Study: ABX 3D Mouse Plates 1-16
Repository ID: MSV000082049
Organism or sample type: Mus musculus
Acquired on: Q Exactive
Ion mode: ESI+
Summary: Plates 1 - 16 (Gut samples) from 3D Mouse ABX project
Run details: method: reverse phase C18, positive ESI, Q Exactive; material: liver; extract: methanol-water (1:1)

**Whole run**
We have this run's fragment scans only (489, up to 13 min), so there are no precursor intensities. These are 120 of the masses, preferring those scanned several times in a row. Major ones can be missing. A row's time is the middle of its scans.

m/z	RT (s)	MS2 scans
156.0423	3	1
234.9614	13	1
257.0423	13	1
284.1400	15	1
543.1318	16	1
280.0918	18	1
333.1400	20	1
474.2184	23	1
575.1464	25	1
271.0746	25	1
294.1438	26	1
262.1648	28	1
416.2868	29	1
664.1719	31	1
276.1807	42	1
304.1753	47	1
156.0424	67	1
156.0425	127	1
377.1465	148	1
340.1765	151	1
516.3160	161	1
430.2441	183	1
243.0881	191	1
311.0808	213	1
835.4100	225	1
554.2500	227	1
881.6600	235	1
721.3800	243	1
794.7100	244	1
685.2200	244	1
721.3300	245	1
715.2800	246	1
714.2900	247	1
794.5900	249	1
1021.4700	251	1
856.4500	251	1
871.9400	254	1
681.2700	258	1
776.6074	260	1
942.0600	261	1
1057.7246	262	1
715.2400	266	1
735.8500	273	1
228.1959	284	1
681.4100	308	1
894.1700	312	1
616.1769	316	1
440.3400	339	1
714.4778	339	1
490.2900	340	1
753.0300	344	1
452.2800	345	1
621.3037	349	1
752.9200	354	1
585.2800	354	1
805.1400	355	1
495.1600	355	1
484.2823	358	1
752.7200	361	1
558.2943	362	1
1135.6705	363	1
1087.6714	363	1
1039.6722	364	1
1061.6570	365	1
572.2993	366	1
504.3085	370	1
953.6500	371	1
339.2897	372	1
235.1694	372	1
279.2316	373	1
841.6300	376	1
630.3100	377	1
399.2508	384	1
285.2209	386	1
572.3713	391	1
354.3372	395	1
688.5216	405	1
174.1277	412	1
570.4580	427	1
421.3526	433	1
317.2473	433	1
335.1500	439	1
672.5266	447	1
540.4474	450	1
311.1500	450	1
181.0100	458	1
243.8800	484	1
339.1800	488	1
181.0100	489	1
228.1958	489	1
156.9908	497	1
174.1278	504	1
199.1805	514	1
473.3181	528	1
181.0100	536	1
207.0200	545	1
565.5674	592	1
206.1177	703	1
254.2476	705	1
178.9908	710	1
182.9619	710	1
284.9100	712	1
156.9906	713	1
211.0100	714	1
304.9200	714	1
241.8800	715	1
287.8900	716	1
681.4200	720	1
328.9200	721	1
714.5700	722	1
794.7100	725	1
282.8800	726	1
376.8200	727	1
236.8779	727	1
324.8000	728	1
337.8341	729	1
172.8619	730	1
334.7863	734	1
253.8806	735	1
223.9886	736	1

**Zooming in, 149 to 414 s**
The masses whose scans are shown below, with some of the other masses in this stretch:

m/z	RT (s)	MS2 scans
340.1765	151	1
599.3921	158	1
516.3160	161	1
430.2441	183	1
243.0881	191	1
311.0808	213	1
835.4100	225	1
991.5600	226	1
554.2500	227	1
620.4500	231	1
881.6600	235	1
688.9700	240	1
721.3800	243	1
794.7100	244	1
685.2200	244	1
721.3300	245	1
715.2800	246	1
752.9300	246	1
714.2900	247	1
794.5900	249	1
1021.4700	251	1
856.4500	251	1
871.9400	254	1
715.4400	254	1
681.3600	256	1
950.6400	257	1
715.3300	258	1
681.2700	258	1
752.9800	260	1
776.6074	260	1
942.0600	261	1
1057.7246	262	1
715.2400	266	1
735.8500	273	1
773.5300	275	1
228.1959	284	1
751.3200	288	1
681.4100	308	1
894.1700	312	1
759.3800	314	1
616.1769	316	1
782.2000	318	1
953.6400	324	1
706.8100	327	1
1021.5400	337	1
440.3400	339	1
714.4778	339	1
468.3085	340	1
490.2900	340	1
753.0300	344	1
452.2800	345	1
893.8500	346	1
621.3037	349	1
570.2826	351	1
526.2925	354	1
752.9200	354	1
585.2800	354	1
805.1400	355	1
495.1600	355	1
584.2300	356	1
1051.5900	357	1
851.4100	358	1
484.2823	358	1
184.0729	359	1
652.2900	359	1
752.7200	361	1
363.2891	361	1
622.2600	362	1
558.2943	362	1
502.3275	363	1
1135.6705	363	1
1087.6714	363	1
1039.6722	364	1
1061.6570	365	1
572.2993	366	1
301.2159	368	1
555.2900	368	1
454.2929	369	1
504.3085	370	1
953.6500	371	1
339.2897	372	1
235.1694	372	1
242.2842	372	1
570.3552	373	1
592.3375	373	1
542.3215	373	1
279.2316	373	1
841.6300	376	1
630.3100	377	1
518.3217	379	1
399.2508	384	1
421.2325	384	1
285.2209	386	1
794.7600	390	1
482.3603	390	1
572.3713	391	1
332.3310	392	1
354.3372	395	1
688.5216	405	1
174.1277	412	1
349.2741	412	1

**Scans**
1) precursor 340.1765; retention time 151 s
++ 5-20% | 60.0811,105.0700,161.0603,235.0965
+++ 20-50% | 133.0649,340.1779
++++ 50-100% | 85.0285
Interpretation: The ion is C17H26NO6+.
Peaks:
60.0811 C3H10N+
85.0285 C4H5O2+
105.0700 C8H9+
133.0649 C9H9O+
161.0603 C10H9O2+
235.0965 C13H15O4+
340.1779 C17H26NO6+ (precursor)

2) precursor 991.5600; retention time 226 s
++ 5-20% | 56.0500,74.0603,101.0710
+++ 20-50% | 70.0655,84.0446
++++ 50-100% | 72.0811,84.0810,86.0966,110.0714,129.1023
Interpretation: Fragments with one fitting formula: 129.1023 C6H13N2O+, 110.0714 C5H8N3+, 101.0710 C4H9N2O+, 86.0966 C5H12N+, 84.0810 C5H10N+, 84.0446 C4H6NO+, 74.0603 C3H8NO+, 72.0811 C4H10N+, 70.0655 C4H8N+, 56.0500 C3H6N+. No confident formula. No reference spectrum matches.

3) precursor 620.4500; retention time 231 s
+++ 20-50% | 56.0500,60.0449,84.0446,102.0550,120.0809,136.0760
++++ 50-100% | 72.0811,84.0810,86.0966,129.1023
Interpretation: Fragments with one fitting formula: 136.0760 C8H10NO+, 129.1023 C6H13N2O+, 120.0809 C8H10N+, 102.0550 C4H8NO2+, 86.0966 C5H12N+, 84.0810 C5H10N+, 84.0446 C4H6NO+, 72.0811 C4H10N+, 60.0449 C2H6NO+, 56.0500 C3H6N+. No confident formula. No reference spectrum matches.

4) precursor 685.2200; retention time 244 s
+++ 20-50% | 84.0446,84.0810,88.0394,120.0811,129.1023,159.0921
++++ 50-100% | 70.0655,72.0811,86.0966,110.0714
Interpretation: Fragments with one fitting formula: 159.0921 C10H11N2+, 129.1023 C6H13N2O+, 120.0811 C8H10N+, 110.0714 C5H8N3+, 88.0394 C3H6NO2+, 86.0966 C5H12N+, 84.0810 C5H10N+, 84.0446 C4H6NO+, 72.0811 C4H10N+, 70.0655 C4H8N+. Candidate ion formulas, none certain: C28H37N4O16+ 0.33. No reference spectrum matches.

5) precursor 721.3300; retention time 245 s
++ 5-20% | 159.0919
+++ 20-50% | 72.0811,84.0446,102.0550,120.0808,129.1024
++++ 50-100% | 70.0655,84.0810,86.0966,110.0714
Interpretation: Fragments with one fitting formula: 159.0919 C10H11N2+, 129.1024 C6H13N2O+, 120.0808 C8H10N+, 110.0714 C5H8N3+, 102.0550 C4H8NO2+, 86.0966 C5H12N+, 84.0810 C5H10N+, 84.0446 C4H6NO+, 72.0811 C4H10N+, 70.0655 C4H8N+. No confident formula. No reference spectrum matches.

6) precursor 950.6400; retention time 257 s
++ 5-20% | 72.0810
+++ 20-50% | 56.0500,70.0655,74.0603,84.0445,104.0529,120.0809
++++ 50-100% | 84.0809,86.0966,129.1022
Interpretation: Fragments with one fitting formula: 129.1022 C6H13N2O+, 120.0809 C8H10N+, 86.0966 C5H12N+, 84.0809 C5H10N+, 84.0445 C4H6NO+, 74.0603 C3H8NO+, 72.0810 C4H10N+, 70.0655 C4H8N+, 56.0500 C3H6N+. No confident formula. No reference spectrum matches.

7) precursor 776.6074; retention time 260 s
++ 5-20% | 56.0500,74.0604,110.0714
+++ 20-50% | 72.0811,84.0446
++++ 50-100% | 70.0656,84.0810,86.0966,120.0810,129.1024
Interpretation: Fragments with one fitting formula: 129.1024 C6H13N2O+, 120.0810 C8H10N+, 110.0714 C5H8N3+, 86.0966 C5H12N+, 84.0810 C5H10N+, 84.0446 C4H6NO+, 74.0604 C3H8NO+, 72.0811 C4H10N+, 70.0656 C4H8N+, 56.0500 C3H6N+. No confident formula. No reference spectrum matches.

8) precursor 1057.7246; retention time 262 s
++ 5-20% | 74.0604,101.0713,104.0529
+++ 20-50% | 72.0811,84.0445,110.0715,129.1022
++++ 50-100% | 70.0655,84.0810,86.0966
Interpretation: Fragments with one fitting formula: 129.1022 C6H13N2O+, 110.0715 C5H8N3+, 101.0713 C4H9N2O+, 86.0966 C5H12N+, 84.0810 C5H10N+, 84.0445 C4H6NO+, 74.0604 C3H8NO+, 72.0811 C4H10N+, 70.0655 C4H8N+. No confident formula. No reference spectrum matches.

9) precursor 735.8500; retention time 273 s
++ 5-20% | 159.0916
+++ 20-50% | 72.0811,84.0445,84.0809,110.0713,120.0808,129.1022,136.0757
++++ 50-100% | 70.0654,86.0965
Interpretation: Fragments with one fitting formula: 159.0916 C10H11N2+, 136.0757 C8H10NO+, 129.1022 C6H13N2O+, 120.0808 C8H10N+, 110.0713 C5H8N3+, 86.0965 C5H12N+, 84.0809 C5H10N+, 84.0445 C4H6NO+, 72.0811 C4H10N+, 70.0654 C4H8N+. No confident formula. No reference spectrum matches.

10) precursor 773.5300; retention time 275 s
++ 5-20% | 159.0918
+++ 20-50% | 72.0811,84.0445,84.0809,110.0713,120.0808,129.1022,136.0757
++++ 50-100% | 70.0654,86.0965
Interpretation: Fragments with one fitting formula: 159.0918 C10H11N2+, 136.0757 C8H10NO+, 129.1022 C6H13N2O+, 120.0808 C8H10N+, 110.0713 C5H8N3+, 86.0965 C5H12N+, 84.0809 C5H10N+, 84.0445 C4H6NO+, 72.0811 C4H10N+, 70.0654 C4H8N+. No confident formula. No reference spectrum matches.

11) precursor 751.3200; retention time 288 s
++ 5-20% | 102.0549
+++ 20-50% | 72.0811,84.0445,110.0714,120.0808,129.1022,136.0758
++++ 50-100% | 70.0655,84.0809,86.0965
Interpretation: The ion is best explained as C28H56N4O15PS+.
Peaks:
70.0655 C4H8N+
72.0811 C4H10N+
84.0445 C4H6NO+
84.0809 C5H10N+
86.0965 C5H12N+
102.0549 C4H8NO2+
110.0714 C5H8N3+
120.0808 C8H10N+
129.1022 C6H13N2O+
136.0758 C8H10NO+

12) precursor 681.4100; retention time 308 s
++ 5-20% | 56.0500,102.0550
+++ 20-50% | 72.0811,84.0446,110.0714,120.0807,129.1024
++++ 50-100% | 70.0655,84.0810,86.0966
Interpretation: Fragments with one fitting formula: 129.1024 C6H13N2O+, 120.0807 C8H10N+, 110.0714 C5H8N3+, 102.0550 C4H8NO2+, 86.0966 C5H12N+, 84.0810 C5H10N+, 84.0446 C4H6NO+, 72.0811 C4H10N+, 70.0655 C4H8N+, 56.0500 C3H6N+. No confident formula. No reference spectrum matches.

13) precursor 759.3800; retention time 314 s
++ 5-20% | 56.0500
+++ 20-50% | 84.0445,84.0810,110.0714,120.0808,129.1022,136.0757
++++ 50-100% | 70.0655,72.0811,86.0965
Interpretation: Fragments with one fitting formula: 136.0757 C8H10NO+, 129.1022 C6H13N2O+, 120.0808 C8H10N+, 110.0714 C5H8N3+, 86.0965 C5H12N+, 84.0810 C5H10N+, 84.0445 C4H6NO+, 72.0811 C4H10N+, 70.0655 C4H8N+, 56.0500 C3H6N+. No confident formula. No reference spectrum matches.

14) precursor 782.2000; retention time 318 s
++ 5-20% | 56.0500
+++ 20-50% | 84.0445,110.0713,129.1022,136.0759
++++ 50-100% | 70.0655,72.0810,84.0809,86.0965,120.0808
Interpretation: Fragments with one fitting formula: 136.0759 C8H10NO+, 129.1022 C6H13N2O+, 120.0808 C8H10N+, 110.0713 C5H8N3+, 86.0965 C5H12N+, 84.0809 C5H10N+, 84.0445 C4H6NO+, 72.0810 C4H10N+, 70.0655 C4H8N+, 56.0500 C3H6N+. No confident formula. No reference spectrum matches.

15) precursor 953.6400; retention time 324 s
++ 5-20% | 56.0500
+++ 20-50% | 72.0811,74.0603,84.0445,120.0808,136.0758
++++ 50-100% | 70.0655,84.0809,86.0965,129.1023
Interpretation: Fragments with one fitting formula: 136.0758 C8H10NO+, 129.1023 C6H13N2O+, 120.0808 C8H10N+, 86.0965 C5H12N+, 84.0809 C5H10N+, 84.0445 C4H6NO+, 74.0603 C3H8NO+, 72.0811 C4H10N+, 70.0655 C4H8N+, 56.0500 C3H6N+. No confident formula. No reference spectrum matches.

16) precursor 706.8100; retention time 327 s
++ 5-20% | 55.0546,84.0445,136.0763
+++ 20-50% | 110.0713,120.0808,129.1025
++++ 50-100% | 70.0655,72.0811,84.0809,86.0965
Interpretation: Fragments with one fitting formula: 136.0763 C8H10NO+, 129.1025 C6H13N2O+, 120.0808 C8H10N+, 110.0713 C5H8N3+, 86.0965 C5H12N+, 84.0809 C5H10N+, 84.0445 C4H6NO+, 72.0811 C4H10N+, 70.0655 C4H8N+, 55.0546 C4H7+. No confident formula. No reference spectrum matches.

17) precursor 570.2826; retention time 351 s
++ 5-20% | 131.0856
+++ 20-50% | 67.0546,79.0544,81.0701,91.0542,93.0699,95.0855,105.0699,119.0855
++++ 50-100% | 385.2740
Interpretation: Tentative: LPS 22:6 (C28H44NO9P, [M+H]+). Double-bond position and branching are not determined.
Peaks:
91.0542 C7H7+
93.0699 C7H9+
95.0855 C7H11+
105.0699 C8H9+
119.0855 C9H11+
131.0856 C10H11+
385.2740 C25H37O3+

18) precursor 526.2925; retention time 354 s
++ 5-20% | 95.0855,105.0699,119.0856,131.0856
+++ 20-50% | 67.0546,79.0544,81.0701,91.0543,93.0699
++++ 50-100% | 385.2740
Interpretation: lysophosphatidylethanolamine; LPE 22:6; C27H44NO7P; [M+H]+. Double-bond position and branching are not determined.
Peaks:
67.0546 C5H7+
79.0544 C6H7+
81.0701 C6H9+
91.0543 C7H7+
93.0699 C7H9+
95.0855 C7H11+
105.0699 C8H9+
119.0856 C9H11+
131.0856 C10H11+
385.2740 C25H37O3+

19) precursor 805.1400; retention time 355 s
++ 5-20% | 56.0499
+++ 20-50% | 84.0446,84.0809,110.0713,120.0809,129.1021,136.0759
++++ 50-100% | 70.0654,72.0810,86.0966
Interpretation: Fragments with one fitting formula: 136.0759 C8H10NO+, 129.1021 C6H13N2O+, 120.0809 C8H10N+, 110.0713 C5H8N3+, 86.0966 C5H12N+, 84.0809 C5H10N+, 84.0446 C4H6NO+, 72.0810 C4H10N+, 70.0654 C4H8N+, 56.0499 C3H6N+. No confident formula. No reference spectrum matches.

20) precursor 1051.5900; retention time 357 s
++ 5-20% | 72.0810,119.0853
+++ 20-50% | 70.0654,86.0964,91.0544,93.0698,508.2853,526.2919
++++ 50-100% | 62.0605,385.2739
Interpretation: Fragments with one fitting formula: 119.0853 C9H11+, 93.0698 C7H9+, 91.0544 C7H7+, 86.0964 C5H12N+, 72.0810 C4H10N+, 70.0654 C4H8N+, 62.0605 C2H8NO+. No confident formula. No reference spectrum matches.

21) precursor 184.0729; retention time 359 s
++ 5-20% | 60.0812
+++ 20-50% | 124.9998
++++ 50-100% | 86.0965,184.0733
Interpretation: The ion is C5H15NO4P+.
Peaks:
60.0812 C3H10N+
86.0965 C5H12N+
124.9998 C2H6O4P+
184.0733 C5H15NO4P+ (precursor)

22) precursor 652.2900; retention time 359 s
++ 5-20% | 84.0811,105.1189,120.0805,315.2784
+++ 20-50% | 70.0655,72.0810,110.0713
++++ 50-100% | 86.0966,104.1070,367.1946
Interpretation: Fragments with one fitting formula: 120.0805 C8H10N+, 110.0713 C5H8N3+, 104.1070 C5H14NO+, 86.0966 C5H12N+, 84.0811 C5H10N+, 72.0810 C4H10N+, 70.0655 C4H8N+. No confident formula. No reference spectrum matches.

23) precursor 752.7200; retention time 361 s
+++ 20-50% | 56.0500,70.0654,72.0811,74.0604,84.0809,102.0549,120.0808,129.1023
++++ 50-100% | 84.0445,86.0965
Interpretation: Fragments with one fitting formula: 129.1023 C6H13N2O+, 120.0808 C8H10N+, 102.0549 C4H8NO2+, 86.0965 C5H12N+, 84.0809 C5H10N+, 84.0445 C4H6NO+, 74.0604 C3H8NO+, 72.0811 C4H10N+, 70.0654 C4H8N+, 56.0500 C3H6N+. No confident formula. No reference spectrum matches.

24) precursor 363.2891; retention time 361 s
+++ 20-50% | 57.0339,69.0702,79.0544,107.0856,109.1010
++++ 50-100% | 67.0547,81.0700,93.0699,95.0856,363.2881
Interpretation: The ion is C23H39O3+.
Peaks:
57.0339 C3H5O+
67.0547 C5H7+
69.0702 C5H9+
79.0544 C6H7+
81.0700 C6H9+
93.0699 C7H9+
95.0856 C7H11+
107.0856 C8H11+
109.1010 C8H13+
363.2881 C23H39O3+ (precursor)

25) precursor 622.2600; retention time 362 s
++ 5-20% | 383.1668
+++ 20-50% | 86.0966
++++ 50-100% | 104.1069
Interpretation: Fragments with one fitting formula: 104.1069 C5H14NO+, 86.0966 C5H12N+. Candidate ion formulas, none certain: C29H40N3O12+ 0.11. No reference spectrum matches.

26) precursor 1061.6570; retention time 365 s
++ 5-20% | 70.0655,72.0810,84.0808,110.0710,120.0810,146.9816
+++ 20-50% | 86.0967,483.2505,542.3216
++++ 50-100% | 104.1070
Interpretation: The ion is C52H100N2NaO14P2+.
Peaks:
70.0655 C4H8N+
72.0810 C4H10N+
84.0808 C5H10N+
86.0967 C5H12N+
104.1070 C5H14NO+
120.0810 C8H10N+
146.9816 C2H5NaO4P+

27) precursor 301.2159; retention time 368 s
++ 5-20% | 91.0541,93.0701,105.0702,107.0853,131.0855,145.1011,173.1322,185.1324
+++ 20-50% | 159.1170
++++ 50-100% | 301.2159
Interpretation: The ion is C20H29O2+.
Peaks:
91.0541 C7H7+
93.0701 C7H9+
105.0702 C8H9+
107.0853 C8H11+
131.0855 C10H11+
145.1011 C11H13+
159.1170 C12H15+
173.1322 C13H17+
185.1324 C14H17+
301.2159 C20H29O2+ (precursor)

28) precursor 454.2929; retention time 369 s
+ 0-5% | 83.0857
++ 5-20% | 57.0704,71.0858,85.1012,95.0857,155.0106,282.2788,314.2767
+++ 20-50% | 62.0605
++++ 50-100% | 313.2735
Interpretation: Level 3: LPE 16:0 | C21H44NO7P | [M+H]+. Branching and the place of the chain on the backbone are not determined.
Peaks:
57.0704 C4H9+
62.0605 C2H8NO+
71.0858 C5H11+
83.0857 C6H11+
85.1012 C6H13+
95.0857 C7H11+
155.0106 C3H8O5P+
282.2788 C18H36NO+
313.2735 C19H37O3+

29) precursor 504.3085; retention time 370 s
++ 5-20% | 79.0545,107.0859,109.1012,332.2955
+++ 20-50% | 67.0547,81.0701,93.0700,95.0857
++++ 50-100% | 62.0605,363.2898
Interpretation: lysophosphatidylethanolamine; LPE 20:3; C25H46NO7P; [M+H]+.
Peaks:
62.0605 C2H8NO+
67.0547 C5H7+
79.0545 C6H7+
81.0701 C6H9+
93.0700 C7H9+
95.0857 C7H11+
107.0859 C8H11+
109.1012 C8H13+
332.2955 C22H38NO+
363.2898 C23H39O3+

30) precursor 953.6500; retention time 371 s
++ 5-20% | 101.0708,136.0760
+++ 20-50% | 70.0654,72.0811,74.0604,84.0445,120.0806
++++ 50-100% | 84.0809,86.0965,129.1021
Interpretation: Fragments with one fitting formula: 136.0760 C8H10NO+, 129.1021 C6H13N2O+, 120.0806 C8H10N+, 101.0708 C4H9N2O+, 86.0965 C5H12N+, 84.0809 C5H10N+, 84.0445 C4H6NO+, 74.0604 C3H8NO+, 72.0811 C4H10N+, 70.0654 C4H8N+. No confident formula. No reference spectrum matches.

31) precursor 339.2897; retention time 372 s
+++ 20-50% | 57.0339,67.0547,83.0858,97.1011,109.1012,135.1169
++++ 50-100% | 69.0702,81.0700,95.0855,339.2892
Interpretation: Likely formula C21H40O4 ([M+H-H2O]+, ion C21H39O3+). Class: Glycerolipids.
Peaks:
57.0339 C3H5O+
67.0547 C5H7+
69.0702 C5H9+
81.0700 C6H9+
83.0858 C6H11+
95.0855 C7H11+
97.1011 C7H13+
109.1012 C8H13+
135.1169 C10H15+
339.2892 C21H39O3+ (precursor)

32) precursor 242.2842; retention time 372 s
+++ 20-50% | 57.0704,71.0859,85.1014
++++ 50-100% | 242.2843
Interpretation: The ion is C16H36N+. Class: Organonitrogen compounds.
Peaks:
57.0704 C4H9+
71.0859 C5H11+
85.1014 C6H13+
242.2843 C16H36N+ (precursor)

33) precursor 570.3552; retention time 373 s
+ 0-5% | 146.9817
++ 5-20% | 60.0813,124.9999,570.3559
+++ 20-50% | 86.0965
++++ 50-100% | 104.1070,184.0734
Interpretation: Likely formula C30H52NO7P ([M+H]+, ion C30H53NO7P+).
Peaks:
60.0813 C3H10N+
86.0965 C5H12N+
104.1070 C5H14NO+
124.9999 C2H6O4P+
184.0734 C5H15NO4P+
570.3559 C30H53NO7P+ (precursor)

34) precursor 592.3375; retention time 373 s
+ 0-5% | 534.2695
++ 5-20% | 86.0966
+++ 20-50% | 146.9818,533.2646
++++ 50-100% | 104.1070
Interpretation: Appears at about the same time as scan 33, and together they fit one molecule, C30H52NO7P, as [M+H]+ there and [M+Na]+ here. Tentatively the lipid LPC 22:5 (C30H52NO7P, [M+Na]+).
Peaks:
86.0966 C5H12N+
104.1070 C5H14NO+
146.9818 C2H5NaO4P+
533.2646 C27H43NaO7P+

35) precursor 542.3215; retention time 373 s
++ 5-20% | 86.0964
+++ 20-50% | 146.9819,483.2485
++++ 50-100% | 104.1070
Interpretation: Likely formula C26H50NO7P ([M+Na]+, ion C26H50NNaO7P+). Class: Glycerophospholipids.
Peaks:
86.0964 C5H12N+
104.1070 C5H14NO+
146.9819 C2H5NaO4P+
483.2485 C23H41NaO7P+

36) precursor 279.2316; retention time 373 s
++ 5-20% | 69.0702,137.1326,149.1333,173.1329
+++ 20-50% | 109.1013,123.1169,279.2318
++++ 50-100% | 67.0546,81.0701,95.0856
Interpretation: The ion is C18H31O2+. Class: Fatty Acyls. Possibly formed in the source.
Peaks:
67.0546 C5H7+
69.0702 C5H9+
81.0701 C6H9+
95.0856 C7H11+
109.1013 C8H13+
123.1169 C9H15+
137.1326 C10H17+
149.1333 C11H17+
279.2318 C18H31O2+ (precursor)

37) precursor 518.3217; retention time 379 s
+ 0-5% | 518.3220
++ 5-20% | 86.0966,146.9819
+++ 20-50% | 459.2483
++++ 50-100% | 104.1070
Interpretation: Lipid LPC 16:0 (C24H50NO7P, [M+Na]+), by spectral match. The spectrum gives chain length, not branching or attachment site.
Peaks:
86.0966 C5H12N+
104.1070 C5H14NO+
146.9819 C2H5NaO4P+
459.2483 C21H41NaO7P+
518.3220 C24H50NNaO7P+ (precursor)

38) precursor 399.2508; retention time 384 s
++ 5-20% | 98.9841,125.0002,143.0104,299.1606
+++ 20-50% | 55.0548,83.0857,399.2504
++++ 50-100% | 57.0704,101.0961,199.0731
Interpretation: Tri(butoxyethyl)phosphate, CCCCOCCOP(=O)(OCCOCCCC)OCCOCCCC; C18H39O7P, [M+H]+. No standard was run.
Peaks:
55.0548 C4H7+
57.0704 C4H9+ (*CCCC)
83.0857 C6H11+
98.9841 H4O4P+
101.0961 C6H13O+ (*CCOCCCC)
125.0002 C2H6O4P+
143.0104 C2H8O5P+
199.0731 C6H16O5P+
299.1606 C12H28O6P+ (*OP(=O)(OCCOCCCC)OCCOCCCC)
399.2504 C18H40O7P+ (precursor)
Chance of each structure for C18H39O7P [M+H]+:
Tri(butoxyethyl)phosphate, CCCCOCCOP(=O)(OCCOCCCC)OCCOCCCC, p=97%
something else, p=3%

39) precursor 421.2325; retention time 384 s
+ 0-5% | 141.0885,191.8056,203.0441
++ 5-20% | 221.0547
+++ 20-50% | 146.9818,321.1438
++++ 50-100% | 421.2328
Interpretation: Comes out with scan 38, and together they fit one molecule, C18H39O7P, as [M+H]+ there and [M+Na]+ here. The ion is then C18H39NaO7P+.
Peaks:
141.0885 C6H14NaO2+
146.9818 C2H5NaO4P+
203.0441 C6H13NaO4P+
221.0547 C6H15NaO5P+
321.1438 C12H27NaO6P+
421.2328 C18H39NaO7P+ (precursor)
Chance of each structure for C18H39O7P [M+Na]+:
Tri(butoxyethyl)phosphate, CCCCOCCOP(=O)(OCCOCCCC)OCCOCCCC, p=17%
something else, p=83%

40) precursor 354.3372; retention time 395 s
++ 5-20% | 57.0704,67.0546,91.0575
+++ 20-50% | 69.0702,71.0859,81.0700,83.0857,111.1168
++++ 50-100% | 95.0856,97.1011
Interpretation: The ion is C22H44NO2+.
Peaks:
57.0704 C4H9+
67.0546 C5H7+
69.0702 C5H9+
71.0859 C5H11+
81.0700 C6H9+
83.0857 C6H11+
95.0856 C7H11+
97.1011 C7H13+
111.1168 C8H15+

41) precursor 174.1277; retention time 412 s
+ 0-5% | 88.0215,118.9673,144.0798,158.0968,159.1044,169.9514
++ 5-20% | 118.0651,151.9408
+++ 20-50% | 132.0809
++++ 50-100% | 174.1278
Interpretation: The ion is C12H16N+.
Peaks:
118.0651 C8H8N+
132.0809 C9H10N+
158.0968 C11H12N+
159.1044 C11H13N+•
174.1278 C12H16N+ (precursor)

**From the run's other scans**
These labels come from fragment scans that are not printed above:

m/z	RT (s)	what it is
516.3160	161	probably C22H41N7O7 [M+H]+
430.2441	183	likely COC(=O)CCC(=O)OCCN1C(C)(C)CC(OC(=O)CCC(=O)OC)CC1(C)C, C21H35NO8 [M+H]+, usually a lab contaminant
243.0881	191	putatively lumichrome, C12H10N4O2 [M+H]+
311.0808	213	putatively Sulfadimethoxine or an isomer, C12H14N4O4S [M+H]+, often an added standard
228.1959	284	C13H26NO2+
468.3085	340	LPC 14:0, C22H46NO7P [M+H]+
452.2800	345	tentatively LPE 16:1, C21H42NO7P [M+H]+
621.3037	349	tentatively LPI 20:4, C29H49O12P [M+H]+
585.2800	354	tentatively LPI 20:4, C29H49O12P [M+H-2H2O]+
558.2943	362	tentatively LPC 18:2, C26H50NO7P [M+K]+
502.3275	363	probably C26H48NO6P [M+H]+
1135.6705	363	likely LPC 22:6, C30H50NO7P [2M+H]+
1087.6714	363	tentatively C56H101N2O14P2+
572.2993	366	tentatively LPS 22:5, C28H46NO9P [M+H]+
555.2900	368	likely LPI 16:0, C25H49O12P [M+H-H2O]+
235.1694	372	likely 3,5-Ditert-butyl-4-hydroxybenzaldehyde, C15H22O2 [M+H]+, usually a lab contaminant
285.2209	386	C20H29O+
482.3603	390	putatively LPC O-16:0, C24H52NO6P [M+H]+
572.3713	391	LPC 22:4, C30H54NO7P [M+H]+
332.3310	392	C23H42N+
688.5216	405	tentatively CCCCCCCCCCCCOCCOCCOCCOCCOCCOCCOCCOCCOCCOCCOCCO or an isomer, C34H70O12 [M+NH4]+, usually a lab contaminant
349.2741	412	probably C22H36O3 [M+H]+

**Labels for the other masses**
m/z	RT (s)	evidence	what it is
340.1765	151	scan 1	C17H26NO6+
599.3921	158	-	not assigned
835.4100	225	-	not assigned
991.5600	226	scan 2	not assigned
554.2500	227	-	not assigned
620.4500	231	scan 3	not assigned
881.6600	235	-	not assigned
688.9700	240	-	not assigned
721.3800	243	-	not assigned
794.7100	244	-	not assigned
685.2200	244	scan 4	not assigned
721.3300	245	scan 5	not assigned
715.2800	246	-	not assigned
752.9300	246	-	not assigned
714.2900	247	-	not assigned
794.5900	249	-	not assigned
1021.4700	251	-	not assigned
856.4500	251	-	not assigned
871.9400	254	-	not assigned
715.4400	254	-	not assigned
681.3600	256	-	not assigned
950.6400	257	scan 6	not assigned
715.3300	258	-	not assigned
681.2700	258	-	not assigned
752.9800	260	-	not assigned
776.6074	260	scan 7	not assigned
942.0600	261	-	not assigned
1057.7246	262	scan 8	not assigned
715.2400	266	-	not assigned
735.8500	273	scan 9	not assigned
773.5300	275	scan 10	not assigned
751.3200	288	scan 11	C28H56N4O15PS+
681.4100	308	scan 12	not assigned
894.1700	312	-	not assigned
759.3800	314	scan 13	not assigned
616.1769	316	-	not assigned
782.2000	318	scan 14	not assigned
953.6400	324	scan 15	not assigned
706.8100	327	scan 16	not assigned
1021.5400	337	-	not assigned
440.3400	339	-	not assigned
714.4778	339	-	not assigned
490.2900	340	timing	probably [M+Na]+ of the molecule that gives 468.3085 (LPC 14:0)
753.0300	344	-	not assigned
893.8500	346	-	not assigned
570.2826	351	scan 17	tentatively LPS 22:6 or an isomer, C28H44NO9P [M+H]+
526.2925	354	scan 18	LPE 22:6, C27H44NO7P [M+H]+
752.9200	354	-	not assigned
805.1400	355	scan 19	not assigned
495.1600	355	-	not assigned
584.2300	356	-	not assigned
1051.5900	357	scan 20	not assigned
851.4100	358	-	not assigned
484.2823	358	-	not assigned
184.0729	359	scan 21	C5H15NO4P+
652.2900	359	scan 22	not assigned
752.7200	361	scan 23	not assigned
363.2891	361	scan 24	C23H39O3+
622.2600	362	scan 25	not assigned
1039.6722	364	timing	probably [2M+H]+ of the molecule that gives 558.2943 (tentatively LPC 18:2)
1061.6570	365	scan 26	C52H100N2NaO14P2+
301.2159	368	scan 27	C20H29O2+
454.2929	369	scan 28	LPE 16:0, C21H44NO7P [M+H]+
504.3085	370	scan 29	LPE 20:3, C25H46NO7P [M+H]+
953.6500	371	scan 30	not assigned
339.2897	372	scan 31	probably C21H40O4 [M+H-H2O]+
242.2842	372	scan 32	C16H36N+
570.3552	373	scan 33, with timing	probably [M+H]+ of the molecule that gives 592.3375 (tentatively LPC 22:5)
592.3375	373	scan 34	tentatively LPC 22:5, C30H52NO7P [M+Na]+
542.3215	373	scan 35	probably C26H50NO7P [M+Na]+
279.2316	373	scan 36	C18H31O2+
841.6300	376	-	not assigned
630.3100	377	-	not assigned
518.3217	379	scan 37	putatively LPC 16:0, C24H50NO7P [M+Na]+
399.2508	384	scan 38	Tri(butoxyethyl)phosphate, C18H39O7P [M+H]+, usually a lab contaminant
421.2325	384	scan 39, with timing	probably [M+Na]+ of the molecule that gives 399.2508 (Tri(butoxyethyl)phosphate), usually a lab contaminant
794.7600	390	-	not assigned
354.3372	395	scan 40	C22H44NO2+
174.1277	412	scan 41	C12H16N+

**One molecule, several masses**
- At 340 s, 2 masses probably come from one molecule, LPC 14:0 (C22H46NO7P): 468.3085 [M+H]+ and 490.2900 [M+Na]+.
- At 362 s, 2 masses probably come from one molecule, tentatively LPC 18:2 (C26H50NO7P): 558.2943 [M+K]+ and 1039.6722 [2M+H]+.
- At 373 s, 2 masses probably come from one molecule, tentatively LPC 22:5 (C30H52NO7P): 592.3375 [M+Na]+ and 570.3552 [M+H]+.
- At 384 s, 2 masses probably come from one molecule, Tri(butoxyethyl)phosphate (C18H39O7P), usually a lab contaminant: 399.2508 [M+H]+ and 421.2325 [M+Na]+.